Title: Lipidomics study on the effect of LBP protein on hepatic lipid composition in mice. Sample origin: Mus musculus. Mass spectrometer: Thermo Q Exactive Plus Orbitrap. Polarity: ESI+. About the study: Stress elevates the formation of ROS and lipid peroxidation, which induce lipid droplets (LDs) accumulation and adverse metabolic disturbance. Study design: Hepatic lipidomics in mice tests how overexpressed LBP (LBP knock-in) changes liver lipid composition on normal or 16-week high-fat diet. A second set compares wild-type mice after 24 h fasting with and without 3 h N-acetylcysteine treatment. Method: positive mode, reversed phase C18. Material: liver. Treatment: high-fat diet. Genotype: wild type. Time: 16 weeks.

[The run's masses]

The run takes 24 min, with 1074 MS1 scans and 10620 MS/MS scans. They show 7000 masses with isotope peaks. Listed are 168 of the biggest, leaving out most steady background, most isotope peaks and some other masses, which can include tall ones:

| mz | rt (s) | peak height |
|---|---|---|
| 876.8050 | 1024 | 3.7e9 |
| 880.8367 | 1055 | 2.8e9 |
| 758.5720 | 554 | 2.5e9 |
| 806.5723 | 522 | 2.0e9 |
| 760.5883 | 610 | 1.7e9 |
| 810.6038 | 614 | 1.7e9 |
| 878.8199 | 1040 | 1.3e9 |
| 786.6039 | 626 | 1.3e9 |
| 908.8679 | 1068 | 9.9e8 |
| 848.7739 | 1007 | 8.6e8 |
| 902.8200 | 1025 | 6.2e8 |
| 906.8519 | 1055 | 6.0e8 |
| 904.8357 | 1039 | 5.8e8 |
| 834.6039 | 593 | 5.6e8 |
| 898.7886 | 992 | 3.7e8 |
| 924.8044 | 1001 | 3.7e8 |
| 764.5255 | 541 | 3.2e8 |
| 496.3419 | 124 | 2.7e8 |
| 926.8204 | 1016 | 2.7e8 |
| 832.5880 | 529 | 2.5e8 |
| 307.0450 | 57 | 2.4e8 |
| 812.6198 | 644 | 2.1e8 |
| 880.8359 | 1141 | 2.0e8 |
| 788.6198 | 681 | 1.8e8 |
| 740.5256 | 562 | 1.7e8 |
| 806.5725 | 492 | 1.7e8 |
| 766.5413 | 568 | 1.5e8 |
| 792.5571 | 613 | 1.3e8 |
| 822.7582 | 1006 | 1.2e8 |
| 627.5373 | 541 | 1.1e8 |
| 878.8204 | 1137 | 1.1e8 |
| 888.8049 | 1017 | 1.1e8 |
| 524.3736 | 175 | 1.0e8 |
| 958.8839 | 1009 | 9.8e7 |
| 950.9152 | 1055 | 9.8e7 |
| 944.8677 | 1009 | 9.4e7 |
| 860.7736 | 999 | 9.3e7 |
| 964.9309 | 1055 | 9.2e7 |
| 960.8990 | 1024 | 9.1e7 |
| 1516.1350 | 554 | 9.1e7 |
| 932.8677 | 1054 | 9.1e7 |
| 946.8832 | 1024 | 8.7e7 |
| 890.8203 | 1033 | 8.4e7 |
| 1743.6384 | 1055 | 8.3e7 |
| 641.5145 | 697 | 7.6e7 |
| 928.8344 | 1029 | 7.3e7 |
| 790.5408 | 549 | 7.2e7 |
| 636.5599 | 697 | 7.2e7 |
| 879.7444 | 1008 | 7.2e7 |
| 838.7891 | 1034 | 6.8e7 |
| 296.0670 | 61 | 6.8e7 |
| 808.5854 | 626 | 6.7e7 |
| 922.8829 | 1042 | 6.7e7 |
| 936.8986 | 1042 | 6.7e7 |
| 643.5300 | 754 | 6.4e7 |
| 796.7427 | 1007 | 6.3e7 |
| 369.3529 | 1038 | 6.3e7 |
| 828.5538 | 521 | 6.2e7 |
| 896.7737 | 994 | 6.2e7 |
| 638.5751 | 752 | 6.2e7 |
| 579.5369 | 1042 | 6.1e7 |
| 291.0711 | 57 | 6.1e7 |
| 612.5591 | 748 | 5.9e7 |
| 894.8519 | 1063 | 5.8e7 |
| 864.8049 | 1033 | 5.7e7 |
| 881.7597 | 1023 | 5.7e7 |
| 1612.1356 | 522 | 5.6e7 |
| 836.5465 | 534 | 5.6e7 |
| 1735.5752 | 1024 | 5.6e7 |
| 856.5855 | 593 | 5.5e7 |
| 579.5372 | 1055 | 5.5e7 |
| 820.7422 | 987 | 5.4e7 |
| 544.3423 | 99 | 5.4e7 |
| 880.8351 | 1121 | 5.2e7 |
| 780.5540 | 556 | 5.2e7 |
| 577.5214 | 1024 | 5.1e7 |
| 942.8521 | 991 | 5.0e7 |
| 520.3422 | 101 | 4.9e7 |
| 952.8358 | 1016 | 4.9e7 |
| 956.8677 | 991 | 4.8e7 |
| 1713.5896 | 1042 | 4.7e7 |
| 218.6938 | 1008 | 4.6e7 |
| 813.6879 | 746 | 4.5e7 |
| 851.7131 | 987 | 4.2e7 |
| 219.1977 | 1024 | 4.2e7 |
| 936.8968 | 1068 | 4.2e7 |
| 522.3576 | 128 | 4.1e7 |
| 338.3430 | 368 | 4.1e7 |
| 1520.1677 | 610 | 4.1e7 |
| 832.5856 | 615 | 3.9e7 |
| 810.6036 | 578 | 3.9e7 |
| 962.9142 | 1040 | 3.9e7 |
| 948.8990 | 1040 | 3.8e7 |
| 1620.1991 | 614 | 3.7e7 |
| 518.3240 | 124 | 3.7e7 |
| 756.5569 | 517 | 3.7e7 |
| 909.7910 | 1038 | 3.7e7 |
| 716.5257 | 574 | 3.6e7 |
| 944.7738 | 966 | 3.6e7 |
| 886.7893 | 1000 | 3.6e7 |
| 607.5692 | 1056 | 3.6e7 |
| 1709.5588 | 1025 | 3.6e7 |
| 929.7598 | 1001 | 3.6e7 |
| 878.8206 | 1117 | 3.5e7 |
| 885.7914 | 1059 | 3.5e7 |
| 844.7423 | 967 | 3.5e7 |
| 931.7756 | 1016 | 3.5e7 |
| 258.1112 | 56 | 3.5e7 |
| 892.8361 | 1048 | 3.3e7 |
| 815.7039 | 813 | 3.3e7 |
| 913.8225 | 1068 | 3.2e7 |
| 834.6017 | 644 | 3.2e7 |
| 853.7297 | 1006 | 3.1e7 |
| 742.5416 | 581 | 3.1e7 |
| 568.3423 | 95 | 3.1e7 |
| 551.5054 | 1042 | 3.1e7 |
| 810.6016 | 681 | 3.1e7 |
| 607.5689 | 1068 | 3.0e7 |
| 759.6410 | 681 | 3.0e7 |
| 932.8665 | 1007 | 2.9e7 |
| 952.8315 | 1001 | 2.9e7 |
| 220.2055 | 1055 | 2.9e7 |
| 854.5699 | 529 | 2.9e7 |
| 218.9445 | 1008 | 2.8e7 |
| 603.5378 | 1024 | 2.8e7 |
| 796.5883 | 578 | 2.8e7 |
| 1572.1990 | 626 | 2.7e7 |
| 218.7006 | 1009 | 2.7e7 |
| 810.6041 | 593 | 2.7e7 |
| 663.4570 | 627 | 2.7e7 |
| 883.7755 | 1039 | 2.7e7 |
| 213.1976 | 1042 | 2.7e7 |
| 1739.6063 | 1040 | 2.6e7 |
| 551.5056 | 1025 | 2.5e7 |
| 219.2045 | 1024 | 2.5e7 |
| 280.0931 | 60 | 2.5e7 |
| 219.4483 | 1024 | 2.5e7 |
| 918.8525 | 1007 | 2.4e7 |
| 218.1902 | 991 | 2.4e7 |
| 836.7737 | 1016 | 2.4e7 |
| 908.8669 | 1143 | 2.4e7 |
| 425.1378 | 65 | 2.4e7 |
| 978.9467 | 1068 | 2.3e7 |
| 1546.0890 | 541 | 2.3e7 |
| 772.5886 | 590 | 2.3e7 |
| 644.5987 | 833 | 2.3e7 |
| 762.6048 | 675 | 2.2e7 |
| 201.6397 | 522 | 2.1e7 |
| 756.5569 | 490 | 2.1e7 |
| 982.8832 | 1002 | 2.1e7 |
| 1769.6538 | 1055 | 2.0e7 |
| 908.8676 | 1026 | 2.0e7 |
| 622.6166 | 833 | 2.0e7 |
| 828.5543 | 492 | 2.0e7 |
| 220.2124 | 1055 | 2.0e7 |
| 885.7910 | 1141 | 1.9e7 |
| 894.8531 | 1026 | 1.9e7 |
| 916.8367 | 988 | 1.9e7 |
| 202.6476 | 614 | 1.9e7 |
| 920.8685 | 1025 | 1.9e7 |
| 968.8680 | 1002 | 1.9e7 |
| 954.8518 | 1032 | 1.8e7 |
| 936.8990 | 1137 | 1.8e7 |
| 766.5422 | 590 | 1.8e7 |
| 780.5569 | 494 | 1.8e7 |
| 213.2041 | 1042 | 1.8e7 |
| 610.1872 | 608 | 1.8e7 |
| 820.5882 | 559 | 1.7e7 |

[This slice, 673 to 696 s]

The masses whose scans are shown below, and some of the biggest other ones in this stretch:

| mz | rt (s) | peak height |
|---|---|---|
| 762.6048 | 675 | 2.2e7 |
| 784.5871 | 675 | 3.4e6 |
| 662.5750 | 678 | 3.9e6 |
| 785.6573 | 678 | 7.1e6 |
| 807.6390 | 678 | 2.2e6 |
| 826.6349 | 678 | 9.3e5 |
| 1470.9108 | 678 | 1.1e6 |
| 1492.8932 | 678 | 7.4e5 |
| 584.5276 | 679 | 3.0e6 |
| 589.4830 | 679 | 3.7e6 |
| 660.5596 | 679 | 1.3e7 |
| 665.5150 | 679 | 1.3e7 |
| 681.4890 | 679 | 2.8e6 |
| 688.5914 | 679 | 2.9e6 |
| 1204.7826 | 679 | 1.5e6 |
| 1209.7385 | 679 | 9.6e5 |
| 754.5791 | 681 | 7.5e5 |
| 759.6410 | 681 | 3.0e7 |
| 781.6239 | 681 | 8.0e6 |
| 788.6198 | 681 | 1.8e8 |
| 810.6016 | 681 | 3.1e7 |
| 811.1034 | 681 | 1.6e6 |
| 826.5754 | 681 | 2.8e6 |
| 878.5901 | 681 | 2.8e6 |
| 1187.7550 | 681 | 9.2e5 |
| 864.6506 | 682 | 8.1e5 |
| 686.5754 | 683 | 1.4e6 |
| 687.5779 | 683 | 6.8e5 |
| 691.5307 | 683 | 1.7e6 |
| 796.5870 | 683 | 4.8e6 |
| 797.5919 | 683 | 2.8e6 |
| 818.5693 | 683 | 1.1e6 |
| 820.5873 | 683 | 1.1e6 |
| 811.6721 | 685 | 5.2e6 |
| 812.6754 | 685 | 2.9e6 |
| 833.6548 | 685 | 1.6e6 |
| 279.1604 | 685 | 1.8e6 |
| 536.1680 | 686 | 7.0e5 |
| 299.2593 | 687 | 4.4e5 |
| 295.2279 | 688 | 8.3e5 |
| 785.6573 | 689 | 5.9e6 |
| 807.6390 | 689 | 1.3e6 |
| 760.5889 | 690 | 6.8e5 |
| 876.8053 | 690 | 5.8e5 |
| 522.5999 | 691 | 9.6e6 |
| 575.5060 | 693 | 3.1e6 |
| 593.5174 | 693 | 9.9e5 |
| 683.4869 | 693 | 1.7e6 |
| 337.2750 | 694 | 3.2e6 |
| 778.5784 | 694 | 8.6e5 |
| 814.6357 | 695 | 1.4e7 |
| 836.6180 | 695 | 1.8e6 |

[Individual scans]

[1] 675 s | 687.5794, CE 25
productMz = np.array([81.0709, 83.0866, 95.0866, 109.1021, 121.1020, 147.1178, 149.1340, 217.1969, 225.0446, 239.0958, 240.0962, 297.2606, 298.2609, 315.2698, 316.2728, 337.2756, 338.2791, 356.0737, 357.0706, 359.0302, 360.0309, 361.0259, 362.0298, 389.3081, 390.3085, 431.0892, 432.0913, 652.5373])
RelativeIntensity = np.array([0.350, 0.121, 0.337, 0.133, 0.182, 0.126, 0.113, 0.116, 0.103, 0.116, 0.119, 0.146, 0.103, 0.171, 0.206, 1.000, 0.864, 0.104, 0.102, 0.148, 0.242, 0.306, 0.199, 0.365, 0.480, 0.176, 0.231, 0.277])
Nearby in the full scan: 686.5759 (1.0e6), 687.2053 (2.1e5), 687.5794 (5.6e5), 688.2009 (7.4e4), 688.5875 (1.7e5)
Composition C43H76NO5+; not identified further. Class: Glycerolipids. The selected precursor is its M+1 isotope peak.

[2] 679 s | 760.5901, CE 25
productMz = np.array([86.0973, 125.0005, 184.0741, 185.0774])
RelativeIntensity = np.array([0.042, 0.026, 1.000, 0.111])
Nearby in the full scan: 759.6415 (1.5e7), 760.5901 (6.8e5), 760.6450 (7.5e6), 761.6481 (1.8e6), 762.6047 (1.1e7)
C42H83NO8P+; most likely C42H82NO8P as [M+H]+. No structure assigned.
Peaks:
86.0973 C5H12N+
184.0741 C5H15NO4P+

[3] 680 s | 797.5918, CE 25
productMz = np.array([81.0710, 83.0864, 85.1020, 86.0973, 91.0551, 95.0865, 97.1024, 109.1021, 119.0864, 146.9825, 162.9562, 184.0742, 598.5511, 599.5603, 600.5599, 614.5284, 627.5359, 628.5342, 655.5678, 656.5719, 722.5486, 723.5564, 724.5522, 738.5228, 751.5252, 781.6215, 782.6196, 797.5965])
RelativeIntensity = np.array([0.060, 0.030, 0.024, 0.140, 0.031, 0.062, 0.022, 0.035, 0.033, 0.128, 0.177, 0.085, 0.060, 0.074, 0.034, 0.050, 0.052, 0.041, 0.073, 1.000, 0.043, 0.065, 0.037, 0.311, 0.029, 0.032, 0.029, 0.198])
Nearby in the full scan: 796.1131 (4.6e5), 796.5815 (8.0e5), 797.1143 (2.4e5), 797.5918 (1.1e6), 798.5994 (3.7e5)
Composition C45H83NO8P+; not identified further. The selected precursor is its M+1 isotope peak.

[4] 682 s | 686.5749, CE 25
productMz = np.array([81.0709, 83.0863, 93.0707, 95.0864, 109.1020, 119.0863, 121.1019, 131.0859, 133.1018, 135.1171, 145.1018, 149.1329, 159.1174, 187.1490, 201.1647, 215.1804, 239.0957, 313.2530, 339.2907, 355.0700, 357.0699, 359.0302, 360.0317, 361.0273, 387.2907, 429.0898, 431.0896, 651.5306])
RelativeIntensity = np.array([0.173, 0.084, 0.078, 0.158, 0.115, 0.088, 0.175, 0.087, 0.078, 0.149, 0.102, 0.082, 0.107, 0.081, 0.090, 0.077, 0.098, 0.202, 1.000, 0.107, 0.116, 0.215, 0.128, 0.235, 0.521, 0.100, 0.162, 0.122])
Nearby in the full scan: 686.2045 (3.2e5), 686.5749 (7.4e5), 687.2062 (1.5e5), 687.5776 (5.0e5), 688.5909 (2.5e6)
Composition C43H76NO5+; not identified further.

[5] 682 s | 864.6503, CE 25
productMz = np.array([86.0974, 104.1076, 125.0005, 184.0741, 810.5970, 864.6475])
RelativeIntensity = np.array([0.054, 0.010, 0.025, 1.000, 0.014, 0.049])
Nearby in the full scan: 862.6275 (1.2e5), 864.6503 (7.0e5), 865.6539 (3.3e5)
Level 3: PC 42:5 | C50H90NO8P | [M+H]+. Sum composition; the individual chains are not resolved.
Peaks:
86.0974 C5H12N+
184.0741 C5H15NO4P+
864.6475 C50H91NO8P+ precursor

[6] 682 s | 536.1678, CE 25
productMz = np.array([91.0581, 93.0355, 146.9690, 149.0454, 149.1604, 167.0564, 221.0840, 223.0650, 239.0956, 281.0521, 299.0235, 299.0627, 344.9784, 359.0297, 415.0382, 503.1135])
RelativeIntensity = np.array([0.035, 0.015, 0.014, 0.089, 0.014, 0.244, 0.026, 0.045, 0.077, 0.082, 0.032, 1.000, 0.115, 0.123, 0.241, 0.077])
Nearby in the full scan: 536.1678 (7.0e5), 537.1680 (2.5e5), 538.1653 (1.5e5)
Reads as siloxane background ion.

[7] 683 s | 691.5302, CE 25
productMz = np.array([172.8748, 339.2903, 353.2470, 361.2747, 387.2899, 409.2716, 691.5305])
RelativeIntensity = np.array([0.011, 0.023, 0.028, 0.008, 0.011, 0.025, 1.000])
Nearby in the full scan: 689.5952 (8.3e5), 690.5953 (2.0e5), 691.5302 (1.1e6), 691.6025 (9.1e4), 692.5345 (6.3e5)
C43H72NaO5+; most likely C43H72O5 as [M+Na]+. No structure assigned.
Peaks:
339.2903 C19H40NaO3+
353.2470 C22H34NaO2+
361.2747 C21H38NaO3+
387.2899 C23H40NaO3+
691.5305 C43H72NaO5+ precursor

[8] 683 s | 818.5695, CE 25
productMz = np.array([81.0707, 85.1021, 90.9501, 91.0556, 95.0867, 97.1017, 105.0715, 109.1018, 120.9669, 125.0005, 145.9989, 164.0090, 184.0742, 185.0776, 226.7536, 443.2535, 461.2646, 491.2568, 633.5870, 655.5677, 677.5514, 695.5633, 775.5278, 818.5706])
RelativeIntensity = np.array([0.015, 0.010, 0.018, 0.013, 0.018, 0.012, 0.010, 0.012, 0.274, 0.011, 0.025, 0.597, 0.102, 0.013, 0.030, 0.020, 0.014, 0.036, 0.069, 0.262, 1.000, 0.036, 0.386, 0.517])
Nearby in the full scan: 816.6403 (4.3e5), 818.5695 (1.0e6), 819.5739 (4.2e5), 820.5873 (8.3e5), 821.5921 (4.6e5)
Composition C45H82NNaO8P+; not identified further. A better scan would help confirm this.
Peaks:
164.0090 C2H8NNaO4P+
655.5677 C41H76NaO4+
677.5514 C43H74NaO4+
818.5706 C45H82NNaO8P+ precursor

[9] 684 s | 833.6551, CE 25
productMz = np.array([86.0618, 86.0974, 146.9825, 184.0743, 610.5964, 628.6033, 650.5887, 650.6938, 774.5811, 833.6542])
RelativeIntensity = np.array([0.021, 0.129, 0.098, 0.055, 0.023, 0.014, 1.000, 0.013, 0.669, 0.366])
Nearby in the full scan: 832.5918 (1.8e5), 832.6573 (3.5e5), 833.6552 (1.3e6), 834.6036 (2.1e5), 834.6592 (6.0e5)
C47H91N2NaO6P+; most likely C47H91N2O6P as [M+Na]+. No structure assigned.
Peaks:
86.0974 C5H12N+
146.9825 C2H5NaO4P+
774.5811 C44H82NNaO6P+
833.6542 C47H91N2NaO6P+ precursor

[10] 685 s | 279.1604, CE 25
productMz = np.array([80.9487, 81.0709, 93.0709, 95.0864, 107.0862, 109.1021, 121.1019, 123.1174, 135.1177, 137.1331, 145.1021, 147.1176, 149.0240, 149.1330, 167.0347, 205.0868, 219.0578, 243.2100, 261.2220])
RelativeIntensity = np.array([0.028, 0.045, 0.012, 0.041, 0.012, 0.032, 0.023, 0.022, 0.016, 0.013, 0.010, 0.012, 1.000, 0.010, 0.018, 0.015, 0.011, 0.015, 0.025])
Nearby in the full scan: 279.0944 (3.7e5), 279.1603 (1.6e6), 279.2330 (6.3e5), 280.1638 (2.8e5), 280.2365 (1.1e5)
C16H23O4+; most likely C16H22O4 as [M+H]+. No structure assigned. Class: Benzene and substituted derivatives.
Peaks:
81.0709 C6H9+
95.0864 C7H11+
149.0240 C8H5O3+

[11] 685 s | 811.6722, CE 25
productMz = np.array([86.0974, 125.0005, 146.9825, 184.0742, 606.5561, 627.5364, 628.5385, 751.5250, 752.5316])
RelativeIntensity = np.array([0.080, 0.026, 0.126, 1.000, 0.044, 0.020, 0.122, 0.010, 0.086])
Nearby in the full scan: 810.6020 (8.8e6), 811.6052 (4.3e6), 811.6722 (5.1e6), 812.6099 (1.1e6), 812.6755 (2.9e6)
Comes out with scan 9, and together they fit one molecule, C47H91N2O6P, as [M+Na]+ there and [M+H]+ here. Lipid SM 42:3;O2 (C47H91N2O6P, [M+H]+); chains and positions are not fixed.
Peaks:
86.0974 C5H12N+
184.0742 C5H15NO4P+

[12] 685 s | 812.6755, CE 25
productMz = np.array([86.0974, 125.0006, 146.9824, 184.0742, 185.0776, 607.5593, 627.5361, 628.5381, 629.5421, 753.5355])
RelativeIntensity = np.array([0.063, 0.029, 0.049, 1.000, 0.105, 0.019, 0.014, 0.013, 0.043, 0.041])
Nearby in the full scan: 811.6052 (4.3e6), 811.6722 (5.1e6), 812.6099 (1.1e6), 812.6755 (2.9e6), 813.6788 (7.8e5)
Likely the lipid SM 42:3;O2 (C47H91N2O6P, [M+H]+). The selected precursor is its M+1 isotope peak.

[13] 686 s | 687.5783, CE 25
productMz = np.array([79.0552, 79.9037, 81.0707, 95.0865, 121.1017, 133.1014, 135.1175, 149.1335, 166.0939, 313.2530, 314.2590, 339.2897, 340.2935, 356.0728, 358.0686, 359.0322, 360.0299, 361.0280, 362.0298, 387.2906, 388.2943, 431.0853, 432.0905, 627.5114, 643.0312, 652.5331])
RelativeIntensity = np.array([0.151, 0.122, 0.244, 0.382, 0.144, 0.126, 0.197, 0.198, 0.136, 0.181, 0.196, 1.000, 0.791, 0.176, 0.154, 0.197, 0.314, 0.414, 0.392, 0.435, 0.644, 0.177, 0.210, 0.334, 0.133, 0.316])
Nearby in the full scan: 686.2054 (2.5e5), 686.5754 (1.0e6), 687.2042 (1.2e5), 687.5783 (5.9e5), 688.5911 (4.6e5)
Composition C43H76NO5+; not identified further. The selected precursor is its M+1 isotope peak.

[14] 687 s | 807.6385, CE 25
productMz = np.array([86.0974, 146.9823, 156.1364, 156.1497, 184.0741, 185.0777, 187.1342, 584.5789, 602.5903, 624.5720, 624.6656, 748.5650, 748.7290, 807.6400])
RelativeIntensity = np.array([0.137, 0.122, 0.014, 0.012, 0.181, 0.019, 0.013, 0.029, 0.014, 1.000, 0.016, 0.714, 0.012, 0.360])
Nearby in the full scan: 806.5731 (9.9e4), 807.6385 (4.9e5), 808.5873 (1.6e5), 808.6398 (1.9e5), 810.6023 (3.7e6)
Lipid SM 40:2;O2 (C45H89N2O6P, [M+Na]+); chains and positions are not fixed.
Peaks:
86.0974 C5H12N+
146.9823 C2H5NaO4P+
624.5720 C40H75NNaO2+
748.5650 C42H80NNaO6P+
807.6400 C45H89N2NaO6P+ precursor

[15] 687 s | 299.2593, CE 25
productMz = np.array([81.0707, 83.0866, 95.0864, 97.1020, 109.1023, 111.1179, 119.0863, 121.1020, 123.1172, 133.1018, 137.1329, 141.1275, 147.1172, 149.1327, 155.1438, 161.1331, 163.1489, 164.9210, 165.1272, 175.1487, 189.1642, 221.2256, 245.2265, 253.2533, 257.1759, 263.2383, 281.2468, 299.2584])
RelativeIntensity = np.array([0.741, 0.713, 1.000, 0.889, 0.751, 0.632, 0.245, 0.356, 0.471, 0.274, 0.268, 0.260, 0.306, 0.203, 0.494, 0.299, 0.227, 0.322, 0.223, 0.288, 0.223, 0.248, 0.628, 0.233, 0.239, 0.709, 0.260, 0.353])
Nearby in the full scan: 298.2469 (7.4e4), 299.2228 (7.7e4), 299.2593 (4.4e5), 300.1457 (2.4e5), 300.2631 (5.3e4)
C18H35O3+; most likely C18H34O3 as [M+H]+. No structure assigned.
Peaks:
81.0707 C6H9+
83.0866 C6H11+
95.0864 C7H11+
97.1020 C7H13+
109.1023 C8H13+
111.1179 C8H15+
119.0863 C9H11+
121.1020 C9H13+
123.1172 C9H15+
133.1018 C10H13+
137.1329 C10H17+
147.1172 C11H15+
155.1438 C10H19O+
161.1331 C12H17+
163.1489 C12H19+
263.2383 C18H31O+
299.2584 C18H35O3+ precursor
Chance of each structure for C18H34O3 [M+H]+:
FA 18:1+1O, CCCCCCCCC1OC1CCCCCCCC(=O)O: 11%
10-Oxooctadecanoic acid, CCCCCCCCC(=O)CCCCCCCCC(=O)O: 5%
12-Oxooctadecanoic acid, CCCCCCC(=O)CCCCCCCCCCC(=O)O: 4%
something else: 80%

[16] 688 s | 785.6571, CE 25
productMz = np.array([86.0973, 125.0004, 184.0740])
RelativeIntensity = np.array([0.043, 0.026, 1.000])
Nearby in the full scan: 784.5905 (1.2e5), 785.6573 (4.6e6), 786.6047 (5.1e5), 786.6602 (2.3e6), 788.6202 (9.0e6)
Appears at about the same time as scan 14, and the two masses fit one molecule, C45H89N2O6P, as [M+Na]+ there and [M+H]+ here. The ion is then C45H90N2O6P+.
Peaks:
86.0973 C5H12N+
184.0740 C5H15NO4P+

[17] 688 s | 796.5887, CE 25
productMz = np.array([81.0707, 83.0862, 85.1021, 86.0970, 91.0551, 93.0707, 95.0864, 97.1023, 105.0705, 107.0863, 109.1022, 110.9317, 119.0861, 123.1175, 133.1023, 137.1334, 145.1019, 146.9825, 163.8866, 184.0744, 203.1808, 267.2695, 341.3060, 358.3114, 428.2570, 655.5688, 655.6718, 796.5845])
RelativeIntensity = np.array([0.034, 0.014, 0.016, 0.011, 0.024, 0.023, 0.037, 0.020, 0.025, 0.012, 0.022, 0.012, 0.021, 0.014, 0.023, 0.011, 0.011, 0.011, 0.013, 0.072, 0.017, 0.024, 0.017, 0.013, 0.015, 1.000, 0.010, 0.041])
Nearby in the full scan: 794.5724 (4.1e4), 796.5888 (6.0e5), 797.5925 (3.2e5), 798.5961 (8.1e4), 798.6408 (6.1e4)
Composition C45H83NO8P+; not identified further.

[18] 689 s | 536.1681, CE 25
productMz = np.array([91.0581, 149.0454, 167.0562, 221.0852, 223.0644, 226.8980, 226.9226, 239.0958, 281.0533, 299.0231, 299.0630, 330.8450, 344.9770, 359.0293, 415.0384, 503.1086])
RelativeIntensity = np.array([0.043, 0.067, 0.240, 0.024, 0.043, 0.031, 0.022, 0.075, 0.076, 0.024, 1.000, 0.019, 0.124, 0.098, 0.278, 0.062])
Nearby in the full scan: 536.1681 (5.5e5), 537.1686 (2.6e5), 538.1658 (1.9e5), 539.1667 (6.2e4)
Reads as siloxane background ion.

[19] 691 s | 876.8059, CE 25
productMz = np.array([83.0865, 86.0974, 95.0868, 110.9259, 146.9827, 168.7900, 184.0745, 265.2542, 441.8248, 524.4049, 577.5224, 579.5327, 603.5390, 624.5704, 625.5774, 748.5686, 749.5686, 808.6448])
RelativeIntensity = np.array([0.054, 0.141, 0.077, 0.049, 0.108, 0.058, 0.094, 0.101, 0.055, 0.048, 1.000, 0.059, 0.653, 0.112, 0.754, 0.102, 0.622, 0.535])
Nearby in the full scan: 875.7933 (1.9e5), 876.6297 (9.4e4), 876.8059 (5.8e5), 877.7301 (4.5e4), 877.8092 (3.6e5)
Composition C55H106NO6+; not identified further.

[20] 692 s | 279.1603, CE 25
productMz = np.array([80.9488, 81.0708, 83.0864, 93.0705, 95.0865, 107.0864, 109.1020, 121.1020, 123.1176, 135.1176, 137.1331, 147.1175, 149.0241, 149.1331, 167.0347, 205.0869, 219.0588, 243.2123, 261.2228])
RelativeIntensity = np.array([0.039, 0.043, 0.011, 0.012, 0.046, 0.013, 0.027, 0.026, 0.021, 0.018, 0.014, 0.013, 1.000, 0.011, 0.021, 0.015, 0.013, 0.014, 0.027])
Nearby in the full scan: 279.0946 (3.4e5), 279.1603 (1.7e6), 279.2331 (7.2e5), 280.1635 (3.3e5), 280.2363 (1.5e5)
C16H23O4+; most likely C16H22O4 as [M+H]+. No structure assigned. Class: Benzene and substituted derivatives.
Peaks:
81.0708 C6H9+
95.0865 C7H11+
149.0241 C8H5O3+

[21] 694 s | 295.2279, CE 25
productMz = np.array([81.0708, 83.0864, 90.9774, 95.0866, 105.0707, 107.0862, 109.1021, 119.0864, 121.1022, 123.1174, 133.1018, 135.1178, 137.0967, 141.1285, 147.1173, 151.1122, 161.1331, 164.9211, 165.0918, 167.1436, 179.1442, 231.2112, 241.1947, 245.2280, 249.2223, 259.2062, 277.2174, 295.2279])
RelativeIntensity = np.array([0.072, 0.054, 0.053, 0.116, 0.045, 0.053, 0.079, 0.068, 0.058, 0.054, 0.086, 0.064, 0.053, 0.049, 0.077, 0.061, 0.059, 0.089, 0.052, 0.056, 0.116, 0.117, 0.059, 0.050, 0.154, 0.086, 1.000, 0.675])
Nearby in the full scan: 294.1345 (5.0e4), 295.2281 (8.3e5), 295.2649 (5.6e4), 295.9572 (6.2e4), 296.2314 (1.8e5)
Composition C18H31O3+; not identified further.

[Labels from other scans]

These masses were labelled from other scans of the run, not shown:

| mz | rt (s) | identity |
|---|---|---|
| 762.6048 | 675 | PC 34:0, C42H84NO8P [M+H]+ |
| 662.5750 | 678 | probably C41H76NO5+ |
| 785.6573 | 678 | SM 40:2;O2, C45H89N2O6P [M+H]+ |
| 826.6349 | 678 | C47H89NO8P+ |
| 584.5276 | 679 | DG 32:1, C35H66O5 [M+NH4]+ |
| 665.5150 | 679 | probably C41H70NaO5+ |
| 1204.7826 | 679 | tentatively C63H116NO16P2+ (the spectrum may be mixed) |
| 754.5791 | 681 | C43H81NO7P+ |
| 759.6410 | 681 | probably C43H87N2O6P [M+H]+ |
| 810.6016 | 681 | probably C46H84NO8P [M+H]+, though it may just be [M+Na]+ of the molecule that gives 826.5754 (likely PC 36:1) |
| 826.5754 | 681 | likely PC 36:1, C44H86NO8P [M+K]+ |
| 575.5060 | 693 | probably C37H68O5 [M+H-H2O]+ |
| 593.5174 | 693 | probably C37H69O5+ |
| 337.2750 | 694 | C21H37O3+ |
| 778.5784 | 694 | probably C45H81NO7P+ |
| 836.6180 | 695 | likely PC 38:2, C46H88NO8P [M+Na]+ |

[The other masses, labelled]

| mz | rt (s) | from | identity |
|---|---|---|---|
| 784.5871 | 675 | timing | probably [M+Na]+ of the molecule that gives 762.6048 (PC 34:0) |
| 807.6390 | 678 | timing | probably [M+Na]+ of the molecule that gives 785.6573 (SM 40:2;O2) |
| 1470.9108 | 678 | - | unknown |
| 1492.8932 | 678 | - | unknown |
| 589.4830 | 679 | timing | probably [M+Na]+ of the molecule that gives 584.5276 (DG 32:1) |
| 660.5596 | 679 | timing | probably [M+NH4]+ of the molecule that gives 665.5150 (C41H70O5) |
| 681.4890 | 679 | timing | probably [M+K]+ of the molecule that gives 665.5150 (C41H70O5) |
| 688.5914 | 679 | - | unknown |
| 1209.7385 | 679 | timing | probably [M+Na]+ of the molecule that gives 1204.7826 (tentatively C63H112O16P2) |
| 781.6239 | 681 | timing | probably [M+Na]+ of the molecule that gives 759.6410 (C43H87N2O6P) |
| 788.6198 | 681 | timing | probably [M+H]+ of the molecule that gives 826.5754 (likely PC 36:1) |
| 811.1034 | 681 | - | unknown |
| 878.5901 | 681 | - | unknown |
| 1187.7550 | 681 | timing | probably [M+H]+ of the molecule that gives 1204.7826 (tentatively C63H112O16P2) |
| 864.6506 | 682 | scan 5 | PC 42:5, C50H90NO8P [M+H]+ |
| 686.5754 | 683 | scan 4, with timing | probably [M+NH4]+ of the molecule that gives 691.5307 (C43H72O5) |
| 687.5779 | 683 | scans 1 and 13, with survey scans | probably an isotope peak of 686.5754 |
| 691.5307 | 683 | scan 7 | probably C43H72O5 [M+Na]+ |
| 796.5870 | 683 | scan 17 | probably C45H83NO8P+ |
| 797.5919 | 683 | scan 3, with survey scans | probably an isotope peak of 796.5870 |
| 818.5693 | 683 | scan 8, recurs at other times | probably C45H82NNaO8P+ (perhaps background, or a peak's tail) |
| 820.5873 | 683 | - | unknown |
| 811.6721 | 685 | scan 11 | SM 42:3;O2, C47H91N2O6P [M+H]+ |
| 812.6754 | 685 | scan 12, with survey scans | probably an isotope peak of 811.6721 |
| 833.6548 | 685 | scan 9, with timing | probably [M+Na]+ of the molecule that gives 811.6721 (SM 42:3;O2) |
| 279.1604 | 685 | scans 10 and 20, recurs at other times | probably C16H22O4 [M+H]+ (perhaps background, or a peak's tail) |
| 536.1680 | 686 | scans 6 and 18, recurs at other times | probably a siloxane background ion (perhaps background, or a peak's tail) |
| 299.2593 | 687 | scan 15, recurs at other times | probably C18H34O3 [M+H]+ (perhaps background, or a peak's tail) |
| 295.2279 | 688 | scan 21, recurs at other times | probably C18H31O3+ (perhaps background, or a peak's tail) |
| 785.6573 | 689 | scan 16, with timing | probably [M+H]+ of the molecule that gives 807.6390 (SM 40:2;O2) |
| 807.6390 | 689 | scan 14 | SM 40:2;O2, C45H89N2O6P [M+Na]+ |
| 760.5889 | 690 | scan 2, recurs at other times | probably C42H82NO8P [M+H]+ (perhaps background, or a peak's tail) |
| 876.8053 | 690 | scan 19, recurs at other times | probably C55H106NO6+ (perhaps background, or a peak's tail) |
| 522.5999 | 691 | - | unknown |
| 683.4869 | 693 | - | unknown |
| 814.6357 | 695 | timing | probably [M+H]+ of the molecule that gives 836.6180 (likely PC 38:2) |

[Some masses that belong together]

- At 675 s, 2 masses probably come from one molecule, PC 34:0 (C42H84NO8P): 762.6048 [M+H]+ and 784.5871 [M+Na]+.
- At 678 s, 2 masses probably come from one molecule, SM 40:2;O2 (C45H89N2O6P): 785.6573 [M+H]+ and 807.6390 [M+Na]+.
- At 679 s, 2 masses probably come from one molecule, DG 32:1 (C35H66O5): 584.5276 [M+NH4]+ and 589.4830 [M+Na]+.
- At 679 s, 3 masses probably come from one molecule, C41H70O5: 665.5150 [M+Na]+, 660.5596 [M+NH4]+ and 681.4890 [M+K]+.
- At 679 s, 3 masses probably come from one molecule, C63H112O16P2: 1204.7826 [M+NH4]+, 1187.7550 [M+H]+ and 1209.7385 [M+Na]+.
- At 681 s, 2 masses probably come from one molecule, likely PC 36:1 (C44H86NO8P): 826.5754 [M+K]+ and 788.6198 [M+H]+.
- At 681 s, 2 masses probably come from one molecule, C43H87N2O6P: 759.6410 [M+H]+ and 781.6239 [M+Na]+.
- At 683 s, 2 masses probably come from one molecule, C43H72O5: 691.5307 [M+Na]+ and 686.5754 [M+NH4]+.
- At 685 s, 2 masses probably come from one molecule, SM 42:3;O2 (C47H91N2O6P): 811.6721 [M+H]+ and 833.6548 [M+Na]+.
- At 689 s, 2 masses probably come from one molecule, SM 40:2;O2 (C45H89N2O6P): 807.6390 [M+Na]+ and 785.6573 [M+H]+.
- At 695 s, 2 masses probably come from one molecule, likely PC 38:2 (C46H88NO8P): 836.6180 [M+Na]+ and 814.6357 [M+H]+.